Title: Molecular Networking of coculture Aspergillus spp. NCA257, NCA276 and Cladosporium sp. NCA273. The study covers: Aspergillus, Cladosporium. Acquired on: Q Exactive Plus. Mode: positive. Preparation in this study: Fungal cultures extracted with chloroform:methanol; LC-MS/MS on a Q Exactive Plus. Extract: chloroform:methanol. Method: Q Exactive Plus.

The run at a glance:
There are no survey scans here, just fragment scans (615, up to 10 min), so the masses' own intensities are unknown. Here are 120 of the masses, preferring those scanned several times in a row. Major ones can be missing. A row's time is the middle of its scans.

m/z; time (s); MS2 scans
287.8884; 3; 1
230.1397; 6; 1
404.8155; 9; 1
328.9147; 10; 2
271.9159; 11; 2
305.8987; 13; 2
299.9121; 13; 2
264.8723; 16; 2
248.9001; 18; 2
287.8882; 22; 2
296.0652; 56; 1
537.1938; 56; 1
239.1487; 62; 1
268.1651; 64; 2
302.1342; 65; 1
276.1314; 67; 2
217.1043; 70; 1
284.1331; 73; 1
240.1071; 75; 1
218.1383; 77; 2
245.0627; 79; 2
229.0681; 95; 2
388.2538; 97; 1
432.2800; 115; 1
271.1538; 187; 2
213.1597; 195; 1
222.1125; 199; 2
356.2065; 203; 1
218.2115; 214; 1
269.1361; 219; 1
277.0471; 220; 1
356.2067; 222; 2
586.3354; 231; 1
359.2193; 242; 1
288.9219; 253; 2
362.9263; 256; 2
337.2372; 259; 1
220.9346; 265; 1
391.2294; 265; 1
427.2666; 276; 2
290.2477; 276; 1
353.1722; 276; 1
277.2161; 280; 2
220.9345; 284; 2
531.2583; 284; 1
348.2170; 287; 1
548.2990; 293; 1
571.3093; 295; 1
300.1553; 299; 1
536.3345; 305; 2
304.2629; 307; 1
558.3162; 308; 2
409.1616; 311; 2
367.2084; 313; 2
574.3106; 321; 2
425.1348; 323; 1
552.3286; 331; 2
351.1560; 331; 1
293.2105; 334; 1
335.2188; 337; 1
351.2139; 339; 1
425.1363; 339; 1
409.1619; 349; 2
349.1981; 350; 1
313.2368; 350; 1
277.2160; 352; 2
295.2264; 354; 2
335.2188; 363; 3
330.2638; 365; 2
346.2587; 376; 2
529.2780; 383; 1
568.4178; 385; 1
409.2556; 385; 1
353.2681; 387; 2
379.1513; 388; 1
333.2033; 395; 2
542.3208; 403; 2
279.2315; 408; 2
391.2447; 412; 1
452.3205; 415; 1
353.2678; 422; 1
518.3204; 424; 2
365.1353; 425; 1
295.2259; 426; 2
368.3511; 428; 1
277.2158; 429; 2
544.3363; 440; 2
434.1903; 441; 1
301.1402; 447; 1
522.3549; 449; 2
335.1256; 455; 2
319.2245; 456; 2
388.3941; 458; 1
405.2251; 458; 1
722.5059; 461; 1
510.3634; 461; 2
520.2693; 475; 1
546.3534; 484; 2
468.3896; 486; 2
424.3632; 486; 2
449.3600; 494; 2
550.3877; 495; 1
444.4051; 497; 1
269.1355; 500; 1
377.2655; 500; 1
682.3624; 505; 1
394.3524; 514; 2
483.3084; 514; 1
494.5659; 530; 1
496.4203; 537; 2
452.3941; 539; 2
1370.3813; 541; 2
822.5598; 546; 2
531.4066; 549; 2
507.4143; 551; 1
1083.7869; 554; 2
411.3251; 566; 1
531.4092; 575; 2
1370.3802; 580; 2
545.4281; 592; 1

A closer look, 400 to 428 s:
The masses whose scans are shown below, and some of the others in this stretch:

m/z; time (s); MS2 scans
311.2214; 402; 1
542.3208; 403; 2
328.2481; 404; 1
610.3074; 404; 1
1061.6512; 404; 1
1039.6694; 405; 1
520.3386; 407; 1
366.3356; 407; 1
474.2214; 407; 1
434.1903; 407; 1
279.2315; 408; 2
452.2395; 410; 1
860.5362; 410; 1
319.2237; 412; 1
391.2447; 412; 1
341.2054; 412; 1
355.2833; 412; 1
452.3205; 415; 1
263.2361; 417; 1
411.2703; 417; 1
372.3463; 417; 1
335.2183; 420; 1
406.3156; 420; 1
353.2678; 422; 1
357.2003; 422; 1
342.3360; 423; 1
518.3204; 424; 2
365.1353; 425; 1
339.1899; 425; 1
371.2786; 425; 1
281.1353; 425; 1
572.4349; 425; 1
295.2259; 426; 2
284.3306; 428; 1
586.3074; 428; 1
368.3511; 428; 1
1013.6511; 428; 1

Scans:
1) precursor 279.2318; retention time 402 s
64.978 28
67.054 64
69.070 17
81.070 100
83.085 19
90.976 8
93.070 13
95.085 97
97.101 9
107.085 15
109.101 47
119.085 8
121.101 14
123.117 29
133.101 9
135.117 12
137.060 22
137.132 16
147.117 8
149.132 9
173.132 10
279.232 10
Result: Composition C18H31O2+; not identified further. Confidence 1.00. Class: Fatty Acyls.
Peak assignments:
67.054: C5H7+
69.070: C5H9+
81.070: C6H9+
83.085: C6H11+
93.070: C7H9+
95.085: C7H11+
97.101: C7H13+
107.085: C8H11+
109.101: C8H13+
119.085: C9H11+
121.101: C9H13+
123.117: C9H15+
133.101: C10H13+
135.117: C10H15+
137.060: C8H9O2+
137.132: C10H17+
147.117: C11H15+
149.132: C11H17+
279.232: C18H31O2+ precursor

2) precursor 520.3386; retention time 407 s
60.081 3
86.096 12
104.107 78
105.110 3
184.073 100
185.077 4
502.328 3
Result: Level 3: LPC 18:2 | C26H50NO7P | [M+H]+. Double-bond position and branching are not determined.
Peak assignments:
86.096: C5H12N+
104.107: C5H14NO+
184.073: C5H15NO4P+

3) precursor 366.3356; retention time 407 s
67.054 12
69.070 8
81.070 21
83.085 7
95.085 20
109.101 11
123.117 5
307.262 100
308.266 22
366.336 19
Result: Tentatively the lipid FA 18:2 ester of choline (C23H44NO2, [M]+). Confidence 0.65.
Peak assignments:
67.054: C5H7+
69.070: C5H9+
81.070: C6H9+
83.085: C6H11+
95.085: C7H11+
109.101: C8H13+
123.117: C9H15+
307.262: C20H35O2+
366.336: C23H44NO2+ precursor

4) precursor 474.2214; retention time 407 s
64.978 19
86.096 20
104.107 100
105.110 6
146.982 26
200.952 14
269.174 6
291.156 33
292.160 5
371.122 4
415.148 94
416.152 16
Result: Tentatively the lipid LPC 12:2;O (C20H38NO8P, [M+Na]+). Confidence 0.72.
Peak assignments:
86.096: C5H12N+
104.107: C5H14NO+
146.982: C2H5NaO4P+
269.174: C15H25O4+
291.156: C15H24NaO4+
415.148: C17H29NaO8P+

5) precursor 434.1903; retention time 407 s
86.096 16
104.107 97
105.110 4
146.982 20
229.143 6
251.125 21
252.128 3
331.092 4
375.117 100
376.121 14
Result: Ion C17H34NNaO8P+, likely [M+Na]+ of C17H34NO8P; structure open. Confidence 0.95.
Peak assignments:
86.096: C5H12N+
104.107: C5H14NO+
146.982: C2H5NaO4P+
229.143: C12H21O4+
251.125: C12H20NaO4+
375.117: C14H25NaO8P+

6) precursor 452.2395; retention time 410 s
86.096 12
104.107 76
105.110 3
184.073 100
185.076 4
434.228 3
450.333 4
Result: Appears at about the same time as scan 4, and together they fit one molecule, C20H38NO8P, as [M+Na]+ there and [M+H]+ here. That would make the ion C20H39NO8P+.
Peak assignments:
86.096: C5H12N+
104.107: C5H14NO+
184.073: C5H15NO4P+

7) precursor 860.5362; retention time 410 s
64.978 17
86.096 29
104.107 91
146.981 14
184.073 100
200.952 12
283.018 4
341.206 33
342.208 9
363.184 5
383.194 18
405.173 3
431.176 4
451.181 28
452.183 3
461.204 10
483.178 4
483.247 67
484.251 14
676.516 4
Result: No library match. No confident formula. Fragments with one fitting formula: 104.107 C5H14NO+, 86.096 C5H12N+.

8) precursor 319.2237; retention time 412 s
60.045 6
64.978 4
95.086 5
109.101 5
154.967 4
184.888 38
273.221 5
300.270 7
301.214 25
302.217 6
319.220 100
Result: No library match. No confident formula. Mass differences fit H2O to 301.214. Fragments with one fitting formula: 109.101 C8H13+, 95.086 C7H11+, 60.045 C2H6NO+.

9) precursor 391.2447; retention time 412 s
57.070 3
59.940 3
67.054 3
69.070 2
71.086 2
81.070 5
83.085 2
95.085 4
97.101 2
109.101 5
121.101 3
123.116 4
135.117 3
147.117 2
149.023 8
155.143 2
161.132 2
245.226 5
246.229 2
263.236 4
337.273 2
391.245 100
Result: Best ion formula, uncertain: C21H36NaO5+. The call may need more than this one scan. Confidence 0.52.
Peak assignments:
57.070: C4H9+
67.054: C5H7+
69.070: C5H9+
71.086: C5H11+
81.070: C6H9+
83.085: C6H11+
95.085: C7H11+
97.101: C7H13+
109.101: C8H13+
121.101: C9H13+
123.116: C9H15+
135.117: C10H15+
147.117: C11H15+
149.023: C8H5O3+
155.143: C10H19O+
161.132: C12H17+
245.226: C18H29+
263.236: C18H31O+
391.245: C21H36NaO5+ precursor

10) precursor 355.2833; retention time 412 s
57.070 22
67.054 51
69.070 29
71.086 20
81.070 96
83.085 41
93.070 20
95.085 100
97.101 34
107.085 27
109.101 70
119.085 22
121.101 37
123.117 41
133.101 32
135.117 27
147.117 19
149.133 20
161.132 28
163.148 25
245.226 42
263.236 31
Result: Ion C21H39O4+, likely [M+H]+ of C21H38O4; structure open. Confidence 0.97.
Peak assignments:
57.070: C4H9+
67.054: C5H7+
69.070: C5H9+
71.086: C5H11+
81.070: C6H9+
83.085: C6H11+
93.070: C7H9+
95.085: C7H11+
97.101: C7H13+
107.085: C8H11+
109.101: C8H13+
119.085: C9H11+
121.101: C9H13+
123.117: C9H15+
133.101: C10H13+
135.117: C10H15+
147.117: C11H15+
149.133: C11H17+
161.132: C12H17+
163.148: C12H19+
245.226: C18H29+
263.236: C18H31O+

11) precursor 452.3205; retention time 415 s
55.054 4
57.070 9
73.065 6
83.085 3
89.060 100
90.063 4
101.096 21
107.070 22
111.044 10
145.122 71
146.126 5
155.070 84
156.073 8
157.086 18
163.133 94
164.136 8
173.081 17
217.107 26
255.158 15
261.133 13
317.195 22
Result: [M+NH4]+ of C22H42O8, probably Bis[2-(2-butoxyethoxy)ethyl] hexandioate, CCCCOCCOCCOC(=O)CCCCC(=O)OCCOCCOCCCC. Confidence 0.71.
Candidates for C22H42O8 [M+NH4]+, with the chance of each:
Bis[2-(2-butoxyethoxy)ethyl] hexandioate, CCCCOCCOCCOC(=O)CCCCC(=O)OCCOCCOCCCC 0.71
bis[2-(2-butoxyethoxy)ethyl] 2-propylpropanedioate, CCCCOCCOCCOC(=O)C(CCC)C(=O)OCCOCCOCCCC 0.03
other 0.26
Peak assignments:
57.070: C4H9+
73.065: C4H9O+
89.060: C4H9O2+
101.096: C6H13O+
107.070: C4H11O3+
111.044: C6H7O2+
145.122: C8H17O2+
155.070: C8H11O3+
157.086: C8H13O3+
163.133: C8H19O3+
173.081: C8H13O4+
217.107: C10H17O5+

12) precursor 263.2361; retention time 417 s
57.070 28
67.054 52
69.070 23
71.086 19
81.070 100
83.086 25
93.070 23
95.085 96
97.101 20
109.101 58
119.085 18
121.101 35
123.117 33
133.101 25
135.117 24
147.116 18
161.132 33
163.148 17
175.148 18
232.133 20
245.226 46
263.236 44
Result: Composition C18H31O+; not identified further. Confidence 1.00. Class: Fatty Acyls.
Peak assignments:
57.070: C4H9+
67.054: C5H7+
69.070: C5H9+
71.086: C5H11+
81.070: C6H9+
83.086: C6H11+
93.070: C7H9+
95.085: C7H11+
97.101: C7H13+
109.101: C8H13+
119.085: C9H11+
121.101: C9H13+
123.117: C9H15+
133.101: C10H13+
135.117: C10H15+
147.116: C11H15+
161.132: C12H17+
163.148: C12H19+
175.148: C13H19+
245.226: C18H29+
263.236: C18H31O+ precursor

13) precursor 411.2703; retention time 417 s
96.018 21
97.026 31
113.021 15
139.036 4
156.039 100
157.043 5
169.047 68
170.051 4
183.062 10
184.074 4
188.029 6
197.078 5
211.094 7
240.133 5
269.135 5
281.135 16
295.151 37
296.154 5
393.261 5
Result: Ion C21H40NaO6+, likely [M+Na]+ of C21H40O6; structure open. Confidence 0.85.
Peak assignments:
97.026: C3H6NaO2+
113.021: C3H6NaO3+
139.036: C5H8NaO3+
169.047: C6H10NaO4+
183.062: C7H12NaO4+
197.078: C8H14NaO4+
211.094: C9H16NaO4+
269.135: C12H22NaO5+
281.135: C13H22NaO5+
295.151: C14H24NaO5+
393.261: C21H38NaO5+

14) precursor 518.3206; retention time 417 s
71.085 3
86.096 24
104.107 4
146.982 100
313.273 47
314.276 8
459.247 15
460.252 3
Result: Tentatively the lipid LPC 16:0 (C24H50NO7P, [M+Na]+). Confidence 0.61.
Peak assignments:
86.096: C5H12N+
146.982: C2H5NaO4P+
313.273: C19H37O3+
459.247: C21H41NaO7P+

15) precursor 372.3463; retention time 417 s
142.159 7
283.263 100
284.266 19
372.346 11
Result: [M]+ of C22H46NO3; probably 2-hexadecanoyloxyethyl-(2-hydroxyethyl)-dimethylazanium, CCCCCCCCCCCCCCCC(=O)OCC[N+](C)(C)CCO or a near isomer. Confidence 0.81.
Peak assignments:
142.159: C9H20N+
283.263: C18H35O2+
372.346: C22H46NO3+ precursor

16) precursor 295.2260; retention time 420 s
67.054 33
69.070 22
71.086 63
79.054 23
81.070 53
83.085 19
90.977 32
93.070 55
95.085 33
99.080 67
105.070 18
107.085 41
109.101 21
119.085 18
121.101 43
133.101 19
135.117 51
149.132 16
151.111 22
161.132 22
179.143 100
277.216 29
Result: Tentatively the lipid FA 18:3;O (C18H30O3, [M+H]+). Confidence 0.53.
Peak assignments:
67.054: C5H7+
69.070: C5H9+
71.086: C5H11+
79.054: C6H7+
81.070: C6H9+
83.085: C6H11+
93.070: C7H9+
95.085: C7H11+
99.080: C6H11O+
105.070: C8H9+
107.085: C8H11+
109.101: C8H13+
119.085: C9H11+
121.101: C9H13+
133.101: C10H13+
135.117: C10H15+
149.132: C11H17+
151.111: C10H15O+
161.132: C12H17+
179.143: C12H19O+
277.216: C18H29O2+

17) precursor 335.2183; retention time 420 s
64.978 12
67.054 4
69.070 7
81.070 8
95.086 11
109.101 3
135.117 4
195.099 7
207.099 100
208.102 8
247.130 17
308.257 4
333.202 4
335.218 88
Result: Best ion formula, uncertain: C18H32NaO4+. Confidence 0.80.
Peak assignments:
69.070: C5H9+
81.070: C6H9+
95.086: C7H11+
195.099: C9H16NaO3+
207.099: C10H16NaO3+
247.130: C13H20NaO3+
335.218: C18H32NaO4+ precursor

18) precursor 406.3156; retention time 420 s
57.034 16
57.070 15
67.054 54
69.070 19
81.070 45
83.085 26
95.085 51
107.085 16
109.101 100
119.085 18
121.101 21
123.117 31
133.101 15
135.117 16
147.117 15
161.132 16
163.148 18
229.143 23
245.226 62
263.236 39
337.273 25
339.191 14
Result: Elutes with scan 13, and the two masses fit one molecule, C21H40O6, as [M+Na]+ there and [M+NH4]+ here. The ion is then C21H44NO6+.
Peak assignments:
57.034: C3H5O+
57.070: C4H9+
67.054: C5H7+
69.070: C5H9+
81.070: C6H9+
83.085: C6H11+
95.085: C7H11+
107.085: C8H11+
109.101: C8H13+
119.085: C9H11+
121.101: C9H13+
123.117: C9H15+
133.101: C10H13+
135.117: C10H15+
147.117: C11H15+
161.132: C12H17+
163.148: C12H19+
245.226: C18H29+
263.236: C18H31O+

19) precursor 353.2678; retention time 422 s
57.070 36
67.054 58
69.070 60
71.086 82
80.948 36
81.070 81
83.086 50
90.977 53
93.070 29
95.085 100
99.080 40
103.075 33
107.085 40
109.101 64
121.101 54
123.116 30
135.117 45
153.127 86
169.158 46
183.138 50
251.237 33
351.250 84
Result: Tentatively the lipid MG 18:2;O (C21H38O5, [M+H-H2O]+). Confidence 0.51.
Peak assignments:
57.070: C4H9+
67.054: C5H7+
69.070: C5H9+
71.086: C5H11+
81.070: C6H9+
83.086: C6H11+
93.070: C7H9+
95.085: C7H11+
99.080: C6H11O+
103.075: C5H11O2+
107.085: C8H11+
109.101: C8H13+
121.101: C9H13+
123.116: C9H15+
135.117: C10H15+
153.127: C10H17O+
169.158: C11H21O+
183.138: C11H19O2+
251.237: C17H31O+

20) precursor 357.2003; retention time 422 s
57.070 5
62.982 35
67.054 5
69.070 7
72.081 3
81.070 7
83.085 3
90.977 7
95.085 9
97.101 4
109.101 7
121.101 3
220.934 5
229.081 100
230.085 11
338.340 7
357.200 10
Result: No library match. No confident formula. Fragments with one fitting formula: 109.101 C8H13+, 95.085 C7H11+, 81.070 C6H9+, 69.070 C5H9+.

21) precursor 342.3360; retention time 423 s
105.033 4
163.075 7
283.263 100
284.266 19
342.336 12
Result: Tentatively hexadecanoylcholine, CCCCCCCCCCCCCCCC(=O)OCC[N+](C)(C)C or a related isomer (C21H44NO2, [M]+). Confidence 0.67.
Peak assignments:
283.263: C18H35O2+
342.336: C21H44NO2+ precursor

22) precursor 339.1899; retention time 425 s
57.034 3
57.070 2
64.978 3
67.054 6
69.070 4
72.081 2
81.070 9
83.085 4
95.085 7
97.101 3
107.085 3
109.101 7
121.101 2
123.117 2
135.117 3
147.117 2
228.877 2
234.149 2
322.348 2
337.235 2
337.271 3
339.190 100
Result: Comes out with scan 16, and together they fit one molecule, C18H30O3, as [M+H]+ there and [M+2Na-H]+ here. Without that clue: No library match. No confident formula. Fragments with one fitting formula: 147.117 C11H15+, 135.117 C10H15+, 123.117 C9H15+, 121.101 C9H13+, 109.101 C8H13+, 107.085 C8H11+, 97.101 C7H13+, 95.085 C7H11+, 83.085 C6H11+, 81.070 C6H9+, 72.081 C4H10N+, 69.070 C5H9+, 67.054 C5H7+, 57.070 C4H9+, 57.034 C3H5O+.

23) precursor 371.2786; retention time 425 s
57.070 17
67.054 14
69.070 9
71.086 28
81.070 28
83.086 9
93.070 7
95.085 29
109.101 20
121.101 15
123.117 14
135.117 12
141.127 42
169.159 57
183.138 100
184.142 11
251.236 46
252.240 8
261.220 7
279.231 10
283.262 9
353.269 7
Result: Appears at about the same time as scan 19, and the two masses fit one molecule, C21H38O5, as [M+H-H2O]+ there and [M+H]+ here. Tentatively the lipid MG 18:2;O (C21H38O5, [M+H]+). Confidence 0.53.
Peak assignments:
57.070: C4H9+
67.054: C5H7+
69.070: C5H9+
71.086: C5H11+
81.070: C6H9+
83.086: C6H11+
93.070: C7H9+
95.085: C7H11+
109.101: C8H13+
121.101: C9H13+
123.117: C9H15+
135.117: C10H15+
141.127: C9H17O+
169.159: C11H21O+
183.138: C11H19O2+
251.236: C17H31O+
261.220: C18H29O+
279.231: C18H31O2+
283.262: C18H35O2+
353.269: C21H37O4+

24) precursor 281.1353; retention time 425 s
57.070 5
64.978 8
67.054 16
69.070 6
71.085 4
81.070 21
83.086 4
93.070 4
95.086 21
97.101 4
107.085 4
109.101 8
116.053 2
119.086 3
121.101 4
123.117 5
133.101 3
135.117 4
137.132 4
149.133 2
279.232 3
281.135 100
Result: Ion C13H22NaO5+, likely [M+Na]+ of C13H22O5; structure open. Confidence 0.71.
Peak assignments:
57.070: C4H9+
67.054: C5H7+
69.070: C5H9+
71.085: C5H11+
81.070: C6H9+
83.086: C6H11+
93.070: C7H9+
95.086: C7H11+
97.101: C7H13+
107.085: C8H11+
109.101: C8H13+
119.086: C9H11+
121.101: C9H13+
123.117: C9H15+
133.101: C10H13+
135.117: C10H15+
137.132: C10H17+
149.133: C11H17+
281.135: C13H22NaO5+ precursor

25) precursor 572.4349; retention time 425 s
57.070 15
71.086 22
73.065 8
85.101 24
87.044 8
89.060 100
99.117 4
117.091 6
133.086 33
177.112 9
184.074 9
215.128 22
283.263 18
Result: Tentatively CCCCCCCCCCOCCOCCOCCOCCOCCOCCOCCOCCOCCO or a related isomer (C28H58O10, [M+NH4]+). Confidence 0.52. Class: Organooxygen compounds.
Peak assignments:
57.070: C4H9+
71.086: C5H11+
73.065: C4H9O+
85.101: C6H13+
87.044: C4H7O2+
89.060: C4H9O2+
99.117: C7H15+
117.091: C6H13O2+
133.086: C6H13O3+
177.112: C8H17O4+
215.128: C11H19O4+
283.263: C18H35O2+

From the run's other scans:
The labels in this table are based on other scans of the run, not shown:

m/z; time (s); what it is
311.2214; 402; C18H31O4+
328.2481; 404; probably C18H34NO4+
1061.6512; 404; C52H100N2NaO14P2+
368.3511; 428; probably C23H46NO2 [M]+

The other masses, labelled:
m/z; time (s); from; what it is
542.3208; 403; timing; probably [M+Na]+ of the molecule that gives 520.3386 (LPC 18:2)
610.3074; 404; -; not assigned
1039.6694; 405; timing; probably [2M+H]+ of the molecule that gives 520.3386 (LPC 18:2)
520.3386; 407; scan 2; LPC 18:2, C26H50NO7P [M+H]+
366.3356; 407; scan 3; tentatively FA 18:2 ester of choline, C23H44NO2 [M]+
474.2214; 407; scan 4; tentatively LPC 12:2;O, C20H38NO8P [M+Na]+
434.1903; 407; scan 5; probably C17H34NO8P [M+Na]+
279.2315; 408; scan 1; C18H31O2+
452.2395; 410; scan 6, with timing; probably [M+H]+ of the molecule that gives 474.2214 (tentatively LPC 12:2;O)
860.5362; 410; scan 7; not assigned
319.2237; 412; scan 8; not assigned
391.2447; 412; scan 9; tentatively C21H36NaO5+
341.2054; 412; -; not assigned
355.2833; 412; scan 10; probably C21H38O4 [M+H]+
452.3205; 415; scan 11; likely Bis[2-(2-butoxyethoxy)ethyl] hexandioate, C22H42O8 [M+NH4]+, usually a lab contaminant
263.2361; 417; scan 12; C18H31O+
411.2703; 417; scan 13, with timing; probably [M+Na]+ of the molecule that gives 406.3156 (C21H40O6)
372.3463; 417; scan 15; likely 2-hexadecanoyloxyethyl-(2-hydroxyethyl)-dimethylazanium or an isomer, C22H46NO3 [M]+
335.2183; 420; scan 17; tentatively C18H32NaO4+
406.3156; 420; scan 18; probably C21H40O6 [M+NH4]+
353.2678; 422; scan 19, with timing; probably [M+H-H2O]+ of the molecule that gives 371.2786 (tentatively MG 18:2;O)
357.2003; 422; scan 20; not assigned
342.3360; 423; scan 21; tentatively hexadecanoylcholine or an isomer, C21H44NO2 [M]+
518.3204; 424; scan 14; tentatively LPC 16:0, C24H50NO7P [M+Na]+
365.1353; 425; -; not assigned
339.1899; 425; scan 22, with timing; probably [M+2Na-H]+ of the molecule that gives 295.2259 (tentatively FA 18:3;O)
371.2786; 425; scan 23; tentatively MG 18:2;O, C21H38O5 [M+H]+
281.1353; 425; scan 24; probably C13H22O5 [M+Na]+
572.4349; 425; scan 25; tentatively CCCCCCCCCCOCCOCCOCCOCCOCCOCCOCCOCCOCCO or an isomer, C28H58O10 [M+NH4]+, usually a lab contaminant
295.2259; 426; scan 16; tentatively FA 18:3;O, C18H30O3 [M+H]+
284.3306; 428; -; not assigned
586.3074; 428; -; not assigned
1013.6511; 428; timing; probably [2M+Na]+ of the molecule that gives 518.3204 (tentatively LPC 16:0)

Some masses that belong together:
- At 407 s, 3 masses probably come from one molecule, LPC 18:2 (C26H50NO7P): 520.3386 [M+H]+, 542.3208 [M+Na]+ and 1039.6694 [2M+H]+.
- At 407 s, 2 masses probably come from one molecule, tentatively LPC 12:2;O (C20H38NO8P): 474.2214 [M+Na]+ and 452.2395 [M+H]+.
- At 420 s, 2 masses probably come from one molecule, C21H40O6: 406.3156 [M+NH4]+ and 411.2703 [M+Na]+.
- At 424 s, 2 masses probably come from one molecule, tentatively LPC 16:0 (C24H50NO7P): 518.3204 [M+Na]+ and 1013.6511 [2M+Na]+.
- At 425 s, 2 masses probably come from one molecule, tentatively MG 18:2;O (C21H38O5): 371.2786 [M+H]+ and 353.2678 [M+H-H2O]+.
- At 426 s, 2 masses probably come from one molecule, tentatively FA 18:3;O (C18H30O3): 295.2259 [M+H]+ and 339.1899 [M+2Na-H]+.